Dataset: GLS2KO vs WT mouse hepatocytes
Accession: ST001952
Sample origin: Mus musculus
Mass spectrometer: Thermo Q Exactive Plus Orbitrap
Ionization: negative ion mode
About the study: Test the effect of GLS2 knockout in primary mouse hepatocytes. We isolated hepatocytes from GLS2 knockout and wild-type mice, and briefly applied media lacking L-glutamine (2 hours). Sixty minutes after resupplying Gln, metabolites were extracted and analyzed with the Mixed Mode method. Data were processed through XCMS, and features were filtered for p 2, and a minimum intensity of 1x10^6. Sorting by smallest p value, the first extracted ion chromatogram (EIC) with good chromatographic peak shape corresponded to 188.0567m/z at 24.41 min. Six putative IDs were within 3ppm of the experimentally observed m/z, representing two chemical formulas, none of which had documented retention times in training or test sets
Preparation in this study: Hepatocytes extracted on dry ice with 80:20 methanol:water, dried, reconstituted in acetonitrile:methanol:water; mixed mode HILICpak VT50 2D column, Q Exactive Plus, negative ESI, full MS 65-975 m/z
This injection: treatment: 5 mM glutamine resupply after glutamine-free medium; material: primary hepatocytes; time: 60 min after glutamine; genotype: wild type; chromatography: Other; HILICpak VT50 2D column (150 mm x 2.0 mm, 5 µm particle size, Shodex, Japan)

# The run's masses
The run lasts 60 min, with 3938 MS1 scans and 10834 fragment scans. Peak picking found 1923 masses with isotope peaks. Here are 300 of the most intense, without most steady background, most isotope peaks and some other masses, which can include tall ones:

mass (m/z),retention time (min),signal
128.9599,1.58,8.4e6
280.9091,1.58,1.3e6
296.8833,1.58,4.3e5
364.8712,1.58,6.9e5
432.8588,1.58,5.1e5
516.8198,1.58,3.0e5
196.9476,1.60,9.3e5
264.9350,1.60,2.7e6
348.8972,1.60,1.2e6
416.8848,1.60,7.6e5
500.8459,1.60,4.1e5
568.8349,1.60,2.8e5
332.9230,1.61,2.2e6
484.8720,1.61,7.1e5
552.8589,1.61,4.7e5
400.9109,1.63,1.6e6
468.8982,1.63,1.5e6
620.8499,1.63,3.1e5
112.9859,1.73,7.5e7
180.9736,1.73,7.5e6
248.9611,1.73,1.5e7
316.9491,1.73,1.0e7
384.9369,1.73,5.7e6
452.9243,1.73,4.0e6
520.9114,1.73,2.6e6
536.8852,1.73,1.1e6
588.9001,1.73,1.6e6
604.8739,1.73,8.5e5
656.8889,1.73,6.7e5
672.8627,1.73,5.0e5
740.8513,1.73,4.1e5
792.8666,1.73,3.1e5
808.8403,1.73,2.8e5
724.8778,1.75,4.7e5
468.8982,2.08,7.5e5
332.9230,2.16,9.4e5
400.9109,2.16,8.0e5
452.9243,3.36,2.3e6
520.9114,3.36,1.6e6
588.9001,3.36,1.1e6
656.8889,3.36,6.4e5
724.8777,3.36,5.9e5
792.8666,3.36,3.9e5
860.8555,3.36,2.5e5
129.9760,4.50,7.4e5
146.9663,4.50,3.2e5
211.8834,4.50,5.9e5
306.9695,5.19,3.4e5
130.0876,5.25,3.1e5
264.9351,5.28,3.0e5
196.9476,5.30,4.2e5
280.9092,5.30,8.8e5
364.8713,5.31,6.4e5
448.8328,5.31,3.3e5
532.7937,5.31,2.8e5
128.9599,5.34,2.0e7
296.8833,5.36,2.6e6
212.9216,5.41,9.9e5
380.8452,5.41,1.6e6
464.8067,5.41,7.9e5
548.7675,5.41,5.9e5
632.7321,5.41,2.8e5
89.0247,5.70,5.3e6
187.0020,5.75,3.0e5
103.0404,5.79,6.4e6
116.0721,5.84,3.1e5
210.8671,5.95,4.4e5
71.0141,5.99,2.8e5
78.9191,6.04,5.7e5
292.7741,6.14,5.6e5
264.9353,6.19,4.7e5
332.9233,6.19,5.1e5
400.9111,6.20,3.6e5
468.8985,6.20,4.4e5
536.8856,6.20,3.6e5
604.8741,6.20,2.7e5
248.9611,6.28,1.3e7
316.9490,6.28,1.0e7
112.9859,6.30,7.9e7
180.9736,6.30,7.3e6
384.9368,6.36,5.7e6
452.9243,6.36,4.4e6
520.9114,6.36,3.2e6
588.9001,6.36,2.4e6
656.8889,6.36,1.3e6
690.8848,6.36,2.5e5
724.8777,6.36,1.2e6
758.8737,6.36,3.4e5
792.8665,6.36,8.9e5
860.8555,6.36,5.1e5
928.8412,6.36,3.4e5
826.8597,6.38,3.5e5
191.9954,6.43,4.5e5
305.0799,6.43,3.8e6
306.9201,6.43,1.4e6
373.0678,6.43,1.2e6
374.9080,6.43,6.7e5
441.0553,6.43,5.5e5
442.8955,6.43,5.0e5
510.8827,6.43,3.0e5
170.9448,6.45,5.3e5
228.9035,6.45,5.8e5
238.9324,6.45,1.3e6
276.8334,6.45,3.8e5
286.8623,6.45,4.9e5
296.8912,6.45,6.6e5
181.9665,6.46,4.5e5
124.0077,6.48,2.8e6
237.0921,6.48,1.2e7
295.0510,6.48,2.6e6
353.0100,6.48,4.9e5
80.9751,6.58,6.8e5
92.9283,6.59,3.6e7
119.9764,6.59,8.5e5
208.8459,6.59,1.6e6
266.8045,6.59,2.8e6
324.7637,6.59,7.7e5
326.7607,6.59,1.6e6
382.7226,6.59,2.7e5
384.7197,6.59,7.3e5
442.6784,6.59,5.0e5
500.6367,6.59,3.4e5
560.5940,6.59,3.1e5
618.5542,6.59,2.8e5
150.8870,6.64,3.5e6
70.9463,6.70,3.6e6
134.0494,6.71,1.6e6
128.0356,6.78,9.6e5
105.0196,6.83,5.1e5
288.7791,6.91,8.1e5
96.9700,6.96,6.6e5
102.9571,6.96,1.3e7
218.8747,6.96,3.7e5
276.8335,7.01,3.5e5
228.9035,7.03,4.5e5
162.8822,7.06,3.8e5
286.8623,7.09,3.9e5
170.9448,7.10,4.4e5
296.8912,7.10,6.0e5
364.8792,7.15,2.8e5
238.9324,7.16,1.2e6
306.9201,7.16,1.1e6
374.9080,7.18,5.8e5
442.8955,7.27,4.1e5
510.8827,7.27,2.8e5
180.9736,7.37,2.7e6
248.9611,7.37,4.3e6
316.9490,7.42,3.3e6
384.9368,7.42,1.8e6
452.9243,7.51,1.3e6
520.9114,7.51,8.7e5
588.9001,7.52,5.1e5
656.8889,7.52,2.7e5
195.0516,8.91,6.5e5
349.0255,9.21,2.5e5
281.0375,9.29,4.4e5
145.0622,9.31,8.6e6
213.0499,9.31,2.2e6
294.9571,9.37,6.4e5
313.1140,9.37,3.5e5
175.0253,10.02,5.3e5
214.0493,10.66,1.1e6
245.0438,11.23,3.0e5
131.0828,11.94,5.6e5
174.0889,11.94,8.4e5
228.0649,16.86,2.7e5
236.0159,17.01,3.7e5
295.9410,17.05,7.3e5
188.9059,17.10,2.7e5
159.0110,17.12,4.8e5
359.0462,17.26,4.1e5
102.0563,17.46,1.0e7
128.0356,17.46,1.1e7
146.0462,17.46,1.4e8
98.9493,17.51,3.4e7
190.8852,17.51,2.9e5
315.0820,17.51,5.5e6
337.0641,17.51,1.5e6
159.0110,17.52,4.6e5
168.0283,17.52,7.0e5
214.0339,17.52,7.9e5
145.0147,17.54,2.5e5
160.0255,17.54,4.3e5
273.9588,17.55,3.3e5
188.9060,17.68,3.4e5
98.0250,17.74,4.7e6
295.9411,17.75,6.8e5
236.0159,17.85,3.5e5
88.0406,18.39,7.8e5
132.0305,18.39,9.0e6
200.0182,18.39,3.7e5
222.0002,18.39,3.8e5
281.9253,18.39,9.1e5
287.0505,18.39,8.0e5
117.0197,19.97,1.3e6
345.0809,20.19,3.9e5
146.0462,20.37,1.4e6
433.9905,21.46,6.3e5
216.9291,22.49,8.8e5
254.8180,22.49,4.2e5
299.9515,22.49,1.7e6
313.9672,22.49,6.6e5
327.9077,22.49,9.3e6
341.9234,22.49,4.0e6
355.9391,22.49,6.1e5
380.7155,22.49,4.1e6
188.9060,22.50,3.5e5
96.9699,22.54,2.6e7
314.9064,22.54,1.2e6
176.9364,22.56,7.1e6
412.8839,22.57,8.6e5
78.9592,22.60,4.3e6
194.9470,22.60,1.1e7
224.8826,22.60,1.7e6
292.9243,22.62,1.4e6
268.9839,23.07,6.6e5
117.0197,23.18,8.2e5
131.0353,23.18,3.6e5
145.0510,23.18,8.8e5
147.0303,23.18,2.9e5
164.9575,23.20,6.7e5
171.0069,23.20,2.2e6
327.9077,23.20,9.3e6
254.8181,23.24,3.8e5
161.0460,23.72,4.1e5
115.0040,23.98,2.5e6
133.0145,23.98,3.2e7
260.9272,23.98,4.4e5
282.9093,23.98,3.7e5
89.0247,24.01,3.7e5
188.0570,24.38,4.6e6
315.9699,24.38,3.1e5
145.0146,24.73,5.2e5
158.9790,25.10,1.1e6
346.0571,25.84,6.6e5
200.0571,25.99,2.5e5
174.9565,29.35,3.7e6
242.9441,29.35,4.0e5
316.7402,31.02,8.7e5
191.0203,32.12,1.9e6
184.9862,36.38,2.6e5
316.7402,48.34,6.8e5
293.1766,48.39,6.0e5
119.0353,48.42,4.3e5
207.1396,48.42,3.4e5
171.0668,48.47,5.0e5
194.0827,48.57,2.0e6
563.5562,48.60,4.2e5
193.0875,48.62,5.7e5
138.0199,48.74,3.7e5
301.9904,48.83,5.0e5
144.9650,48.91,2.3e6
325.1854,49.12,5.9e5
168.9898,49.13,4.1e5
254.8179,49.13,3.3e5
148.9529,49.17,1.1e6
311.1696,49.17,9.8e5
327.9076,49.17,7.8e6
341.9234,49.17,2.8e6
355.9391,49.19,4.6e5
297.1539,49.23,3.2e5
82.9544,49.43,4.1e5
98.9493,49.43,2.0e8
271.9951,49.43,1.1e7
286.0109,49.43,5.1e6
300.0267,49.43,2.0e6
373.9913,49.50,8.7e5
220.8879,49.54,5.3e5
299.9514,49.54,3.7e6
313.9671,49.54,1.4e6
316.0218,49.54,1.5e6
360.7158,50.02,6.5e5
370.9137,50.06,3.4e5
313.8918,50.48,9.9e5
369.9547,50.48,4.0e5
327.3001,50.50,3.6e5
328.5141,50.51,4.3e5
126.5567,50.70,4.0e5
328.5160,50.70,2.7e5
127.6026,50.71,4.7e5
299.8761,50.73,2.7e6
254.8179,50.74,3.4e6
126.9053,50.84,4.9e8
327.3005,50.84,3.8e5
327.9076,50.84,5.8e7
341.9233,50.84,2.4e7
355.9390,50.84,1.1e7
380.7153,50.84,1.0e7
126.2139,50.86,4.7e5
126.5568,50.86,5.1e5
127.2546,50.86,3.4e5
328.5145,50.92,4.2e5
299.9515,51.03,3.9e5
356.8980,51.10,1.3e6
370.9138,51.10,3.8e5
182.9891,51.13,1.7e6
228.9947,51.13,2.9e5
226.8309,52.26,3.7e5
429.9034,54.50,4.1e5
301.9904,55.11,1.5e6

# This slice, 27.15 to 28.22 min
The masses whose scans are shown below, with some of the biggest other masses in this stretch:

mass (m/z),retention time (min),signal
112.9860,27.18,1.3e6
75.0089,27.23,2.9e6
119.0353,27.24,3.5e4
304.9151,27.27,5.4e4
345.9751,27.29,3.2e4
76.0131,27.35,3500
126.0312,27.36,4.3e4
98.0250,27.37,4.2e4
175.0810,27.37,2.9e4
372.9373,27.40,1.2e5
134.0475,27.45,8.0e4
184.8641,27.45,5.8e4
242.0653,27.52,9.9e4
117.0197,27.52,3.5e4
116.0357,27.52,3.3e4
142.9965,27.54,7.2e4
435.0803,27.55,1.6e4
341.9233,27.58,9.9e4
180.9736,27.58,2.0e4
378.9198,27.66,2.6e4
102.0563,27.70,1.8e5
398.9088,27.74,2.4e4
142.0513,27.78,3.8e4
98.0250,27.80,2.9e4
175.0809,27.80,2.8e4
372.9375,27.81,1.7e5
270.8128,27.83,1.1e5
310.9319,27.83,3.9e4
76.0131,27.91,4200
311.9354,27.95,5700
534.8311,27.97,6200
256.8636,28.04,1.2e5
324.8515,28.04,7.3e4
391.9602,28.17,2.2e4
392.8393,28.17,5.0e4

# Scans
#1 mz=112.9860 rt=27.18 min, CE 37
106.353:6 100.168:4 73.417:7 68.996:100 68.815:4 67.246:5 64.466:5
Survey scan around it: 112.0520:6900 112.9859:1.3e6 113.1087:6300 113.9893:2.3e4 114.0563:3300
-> Tentatively Trifluoroacetic acid, O=C(O)C(F)(F)F (C2HF3O2, [M-H]-). A better scan would help confirm this.
Peaks: 68.996: CF3- (loss of CO2)
Chance of each structure for C2HF3O2 [M-H]-: Trifluoroacetic acid, O=C(O)C(F)(F)F: 0.67 | 2,2-difluoro-2-hydroxyacetyl fluoride, O=C(F)C(O)(F)F: 0.05 | not listed: 0.28

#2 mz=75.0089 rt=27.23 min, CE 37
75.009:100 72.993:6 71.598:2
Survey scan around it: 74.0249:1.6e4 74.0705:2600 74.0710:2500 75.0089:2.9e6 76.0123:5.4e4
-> Tentative composition C2H3O3-. May be an in-source fragment.

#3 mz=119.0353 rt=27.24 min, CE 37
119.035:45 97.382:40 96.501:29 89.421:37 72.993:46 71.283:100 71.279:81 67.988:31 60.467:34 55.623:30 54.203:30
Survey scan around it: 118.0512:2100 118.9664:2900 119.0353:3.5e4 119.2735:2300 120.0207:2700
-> Ion formula C4H7O4-; adduct and structure open. A better scan would help confirm this. Some main peaks are unassigned, so the spectrum may be mixed.

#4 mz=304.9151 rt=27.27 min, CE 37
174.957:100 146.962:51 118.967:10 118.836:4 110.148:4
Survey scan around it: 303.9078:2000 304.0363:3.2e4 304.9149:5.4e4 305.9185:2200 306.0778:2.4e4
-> Likely inorganic or metal-containing ion. A better scan would help confirm this.

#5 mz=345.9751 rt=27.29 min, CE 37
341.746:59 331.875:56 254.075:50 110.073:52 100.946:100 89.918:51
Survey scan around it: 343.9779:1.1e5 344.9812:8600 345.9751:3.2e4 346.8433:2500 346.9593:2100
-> Likely inorganic or metal-containing ion.

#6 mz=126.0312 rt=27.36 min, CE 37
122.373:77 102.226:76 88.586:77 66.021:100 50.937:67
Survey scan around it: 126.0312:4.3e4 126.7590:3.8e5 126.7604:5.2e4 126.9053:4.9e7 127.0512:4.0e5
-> Tentative composition C4H4N3O2-. Another ion of the same compound would help confirm this. Some main peaks are unassigned, so the spectrum may be mixed. The spectrum may be mixed.

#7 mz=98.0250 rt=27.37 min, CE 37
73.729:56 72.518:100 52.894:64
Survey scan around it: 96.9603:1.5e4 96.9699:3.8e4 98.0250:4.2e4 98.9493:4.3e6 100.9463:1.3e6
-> Tentative composition C4H4NO2-. Another ion of the same compound would help confirm this. Some main peaks are unassigned, so the spectrum may be mixed.

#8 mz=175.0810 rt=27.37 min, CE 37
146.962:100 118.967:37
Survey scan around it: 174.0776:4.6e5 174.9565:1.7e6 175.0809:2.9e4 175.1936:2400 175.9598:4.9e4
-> Likely inorganic or metal-containing ion. The spectrum may be mixed.

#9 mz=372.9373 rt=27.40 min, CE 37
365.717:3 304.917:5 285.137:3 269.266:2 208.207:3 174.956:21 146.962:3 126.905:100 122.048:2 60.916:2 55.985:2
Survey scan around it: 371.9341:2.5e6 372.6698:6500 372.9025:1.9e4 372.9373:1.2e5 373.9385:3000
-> Likely inorganic or metal-containing ion.

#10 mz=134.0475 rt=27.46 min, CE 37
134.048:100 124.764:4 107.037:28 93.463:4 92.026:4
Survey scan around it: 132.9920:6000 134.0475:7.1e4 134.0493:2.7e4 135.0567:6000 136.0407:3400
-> Best structure, with high confidence: Adenine, Nc1nc[nH]c2ncnc1-2 (C5H5N5, [M-H]-).
Peaks: 92.026: C4H2N3- (loss of CH2N2) | 107.037: C4H3N4- (loss of HCN) | 134.048: C5H4N5- precursor
Chance of each structure for C5H5N5 [M-H]-: Adenine, Nc1nc[nH]c2ncnc1-2: 0.95 | not listed: 0.05

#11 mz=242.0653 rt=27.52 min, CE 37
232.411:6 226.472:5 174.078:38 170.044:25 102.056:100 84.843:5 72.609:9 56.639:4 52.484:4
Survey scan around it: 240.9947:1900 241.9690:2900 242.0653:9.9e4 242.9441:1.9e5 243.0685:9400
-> Ion C8H13NNaO6-, likely [M-H+HCOONa]- of C7H13NO4; structure open. Another ion of the same compound would help confirm this.
Peaks: 102.056: C4H8NO2- | 170.044: C5H9NNaO4- (loss of C3H4O2) | 174.078: C7H12NO4- (loss of CHNaO2)

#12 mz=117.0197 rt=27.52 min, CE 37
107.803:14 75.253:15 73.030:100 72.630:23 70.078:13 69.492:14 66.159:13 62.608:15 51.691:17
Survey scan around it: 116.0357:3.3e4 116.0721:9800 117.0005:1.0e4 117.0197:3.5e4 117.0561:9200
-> Ion formula C4H5O4-; adduct and structure open. A better scan would help confirm this. Some main peaks are unassigned, so the spectrum may be mixed.

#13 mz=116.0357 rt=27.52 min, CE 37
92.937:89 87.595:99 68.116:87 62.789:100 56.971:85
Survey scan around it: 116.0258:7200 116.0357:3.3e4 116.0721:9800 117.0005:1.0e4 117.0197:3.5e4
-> Tentative composition C4H6NO3-. A better scan would help confirm this. Some main peaks are unassigned, so the spectrum may be mixed.

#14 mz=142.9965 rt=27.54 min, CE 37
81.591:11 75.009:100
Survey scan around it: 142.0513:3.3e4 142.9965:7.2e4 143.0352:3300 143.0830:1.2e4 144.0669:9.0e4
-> Tentative composition C3H4NaO5-. Another ion of the same compound would help confirm this.
Peaks: 75.009: C2H3O3- (loss of CHNaO2)

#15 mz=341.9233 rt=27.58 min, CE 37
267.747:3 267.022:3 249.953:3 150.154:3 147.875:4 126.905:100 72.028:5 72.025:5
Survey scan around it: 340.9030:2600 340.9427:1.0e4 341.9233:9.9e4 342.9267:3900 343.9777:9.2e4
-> Likely inorganic or metal-containing ion.

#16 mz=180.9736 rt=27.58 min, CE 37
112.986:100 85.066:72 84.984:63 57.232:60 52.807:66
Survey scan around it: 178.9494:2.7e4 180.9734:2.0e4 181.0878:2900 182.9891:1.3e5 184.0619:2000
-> Tentative composition C3HF3NaO4-. Another ion of the same compound would help confirm this. Some main peaks are unassigned, so the spectrum may be mixed.

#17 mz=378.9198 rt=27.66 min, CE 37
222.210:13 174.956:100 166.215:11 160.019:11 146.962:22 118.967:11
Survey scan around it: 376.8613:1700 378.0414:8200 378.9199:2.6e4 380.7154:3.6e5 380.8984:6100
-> Likely inorganic or metal-containing ion.

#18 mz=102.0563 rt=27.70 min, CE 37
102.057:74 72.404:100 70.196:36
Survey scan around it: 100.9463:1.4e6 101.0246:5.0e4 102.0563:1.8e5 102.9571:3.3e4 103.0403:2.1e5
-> Tentative composition C4H8NO2-. May be an in-source fragment. Some main peaks are unassigned, so the spectrum may be mixed.

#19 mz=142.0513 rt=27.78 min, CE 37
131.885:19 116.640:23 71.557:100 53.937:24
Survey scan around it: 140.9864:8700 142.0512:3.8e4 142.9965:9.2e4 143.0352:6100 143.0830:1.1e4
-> Tentative composition C6H8NO3-. A better scan would help confirm this. Some main peaks are unassigned, so the spectrum may be mixed.

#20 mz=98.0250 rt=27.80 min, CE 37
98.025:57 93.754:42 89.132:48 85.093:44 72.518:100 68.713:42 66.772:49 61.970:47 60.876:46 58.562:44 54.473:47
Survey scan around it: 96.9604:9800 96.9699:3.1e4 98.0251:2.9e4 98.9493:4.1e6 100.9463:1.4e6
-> Tentative composition C4H4NO2-. Another ion of the same compound would help confirm this. Some main peaks are unassigned, so the spectrum may be mixed.

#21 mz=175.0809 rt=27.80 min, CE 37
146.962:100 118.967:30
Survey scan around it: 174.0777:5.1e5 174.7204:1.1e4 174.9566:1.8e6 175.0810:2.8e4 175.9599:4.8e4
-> Likely inorganic or metal-containing ion. The spectrum may be mixed.

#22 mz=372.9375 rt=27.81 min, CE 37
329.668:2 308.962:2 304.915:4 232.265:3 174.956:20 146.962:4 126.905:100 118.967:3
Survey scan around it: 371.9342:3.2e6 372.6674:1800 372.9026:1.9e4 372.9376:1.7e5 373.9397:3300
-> Likely inorganic or metal-containing ion.

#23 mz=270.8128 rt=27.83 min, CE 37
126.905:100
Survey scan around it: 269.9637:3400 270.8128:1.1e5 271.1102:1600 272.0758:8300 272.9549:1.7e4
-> Likely inorganic or metal-containing ion.

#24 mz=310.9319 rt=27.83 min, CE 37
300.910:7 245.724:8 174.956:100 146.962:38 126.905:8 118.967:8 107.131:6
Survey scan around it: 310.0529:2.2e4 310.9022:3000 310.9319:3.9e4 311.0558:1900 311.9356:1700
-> Likely inorganic or metal-containing ion.

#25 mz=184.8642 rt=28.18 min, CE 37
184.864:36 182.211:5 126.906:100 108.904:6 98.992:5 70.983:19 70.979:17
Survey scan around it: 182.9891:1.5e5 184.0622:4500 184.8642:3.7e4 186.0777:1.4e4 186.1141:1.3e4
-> Likely inorganic or metal-containing ion.

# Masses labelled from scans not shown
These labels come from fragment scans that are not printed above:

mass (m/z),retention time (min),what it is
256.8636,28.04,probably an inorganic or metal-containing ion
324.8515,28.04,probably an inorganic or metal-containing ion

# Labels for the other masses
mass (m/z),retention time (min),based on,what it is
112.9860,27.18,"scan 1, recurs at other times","tentatively Trifluoroacetic acid, C2HF3O2 [M-H]-, usually a lab contaminant (perhaps background, or a peak's tail)"
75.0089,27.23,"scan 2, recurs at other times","tentatively C2H3O3- (perhaps background, or a peak's tail)"
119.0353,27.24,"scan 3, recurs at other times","probably C4H7O4- (the spectrum may be mixed) (perhaps background, or a peak's tail)"
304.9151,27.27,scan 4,probably an inorganic or metal-containing ion
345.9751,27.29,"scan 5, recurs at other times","probably an inorganic or metal-containing ion (perhaps background, or a peak's tail)"
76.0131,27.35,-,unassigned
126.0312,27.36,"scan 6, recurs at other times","tentatively C4H4N3O2- (the spectrum may be mixed) (perhaps background, or a peak's tail)"
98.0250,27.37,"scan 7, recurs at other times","tentatively C4H4NO2- (the spectrum may be mixed) (perhaps background, or a peak's tail)"
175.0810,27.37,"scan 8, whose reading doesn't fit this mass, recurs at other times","unassigned (perhaps background, or a peak's tail)"
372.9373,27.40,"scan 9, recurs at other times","probably an inorganic or metal-containing ion (perhaps background, or a peak's tail)"
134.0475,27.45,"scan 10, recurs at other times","Adenine, C5H5N5 [M-H]- (perhaps background, or a peak's tail)"
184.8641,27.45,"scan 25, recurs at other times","probably an inorganic or metal-containing ion (perhaps background, or a peak's tail)"
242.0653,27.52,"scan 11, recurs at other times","probably C7H13NO4 [M-H+HCOONa]- (perhaps background, or a peak's tail)"
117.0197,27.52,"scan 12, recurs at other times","probably C4H5O4- (the spectrum may be mixed) (perhaps background, or a peak's tail)"
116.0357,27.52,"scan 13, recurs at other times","tentatively C4H6NO3- (the spectrum may be mixed) (perhaps background, or a peak's tail)"
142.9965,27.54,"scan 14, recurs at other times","tentatively C3H4NaO5- (perhaps background, or a peak's tail)"
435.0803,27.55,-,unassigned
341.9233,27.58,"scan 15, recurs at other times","probably an inorganic or metal-containing ion (perhaps background, or a peak's tail)"
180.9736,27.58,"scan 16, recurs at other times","tentatively C3HF3NaO4- (the spectrum may be mixed) (perhaps background, or a peak's tail)"
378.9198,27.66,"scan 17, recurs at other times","probably an inorganic or metal-containing ion (perhaps background, or a peak's tail)"
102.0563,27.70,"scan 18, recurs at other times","tentatively C4H8NO2- (the spectrum may be mixed) (perhaps background, or a peak's tail)"
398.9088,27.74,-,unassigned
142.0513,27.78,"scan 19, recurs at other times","tentatively C6H8NO3- (the spectrum may be mixed) (perhaps background, or a peak's tail)"
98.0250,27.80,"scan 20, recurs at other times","tentatively C4H4NO2- (the spectrum may be mixed) (perhaps background, or a peak's tail)"
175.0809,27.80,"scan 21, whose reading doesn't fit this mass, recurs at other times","unassigned (perhaps background, or a peak's tail)"
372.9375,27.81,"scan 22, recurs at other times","probably an inorganic or metal-containing ion (perhaps background, or a peak's tail)"
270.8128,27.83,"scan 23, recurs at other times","probably an inorganic or metal-containing ion (perhaps background, or a peak's tail)"
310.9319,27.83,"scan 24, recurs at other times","probably an inorganic or metal-containing ion (perhaps background, or a peak's tail)"
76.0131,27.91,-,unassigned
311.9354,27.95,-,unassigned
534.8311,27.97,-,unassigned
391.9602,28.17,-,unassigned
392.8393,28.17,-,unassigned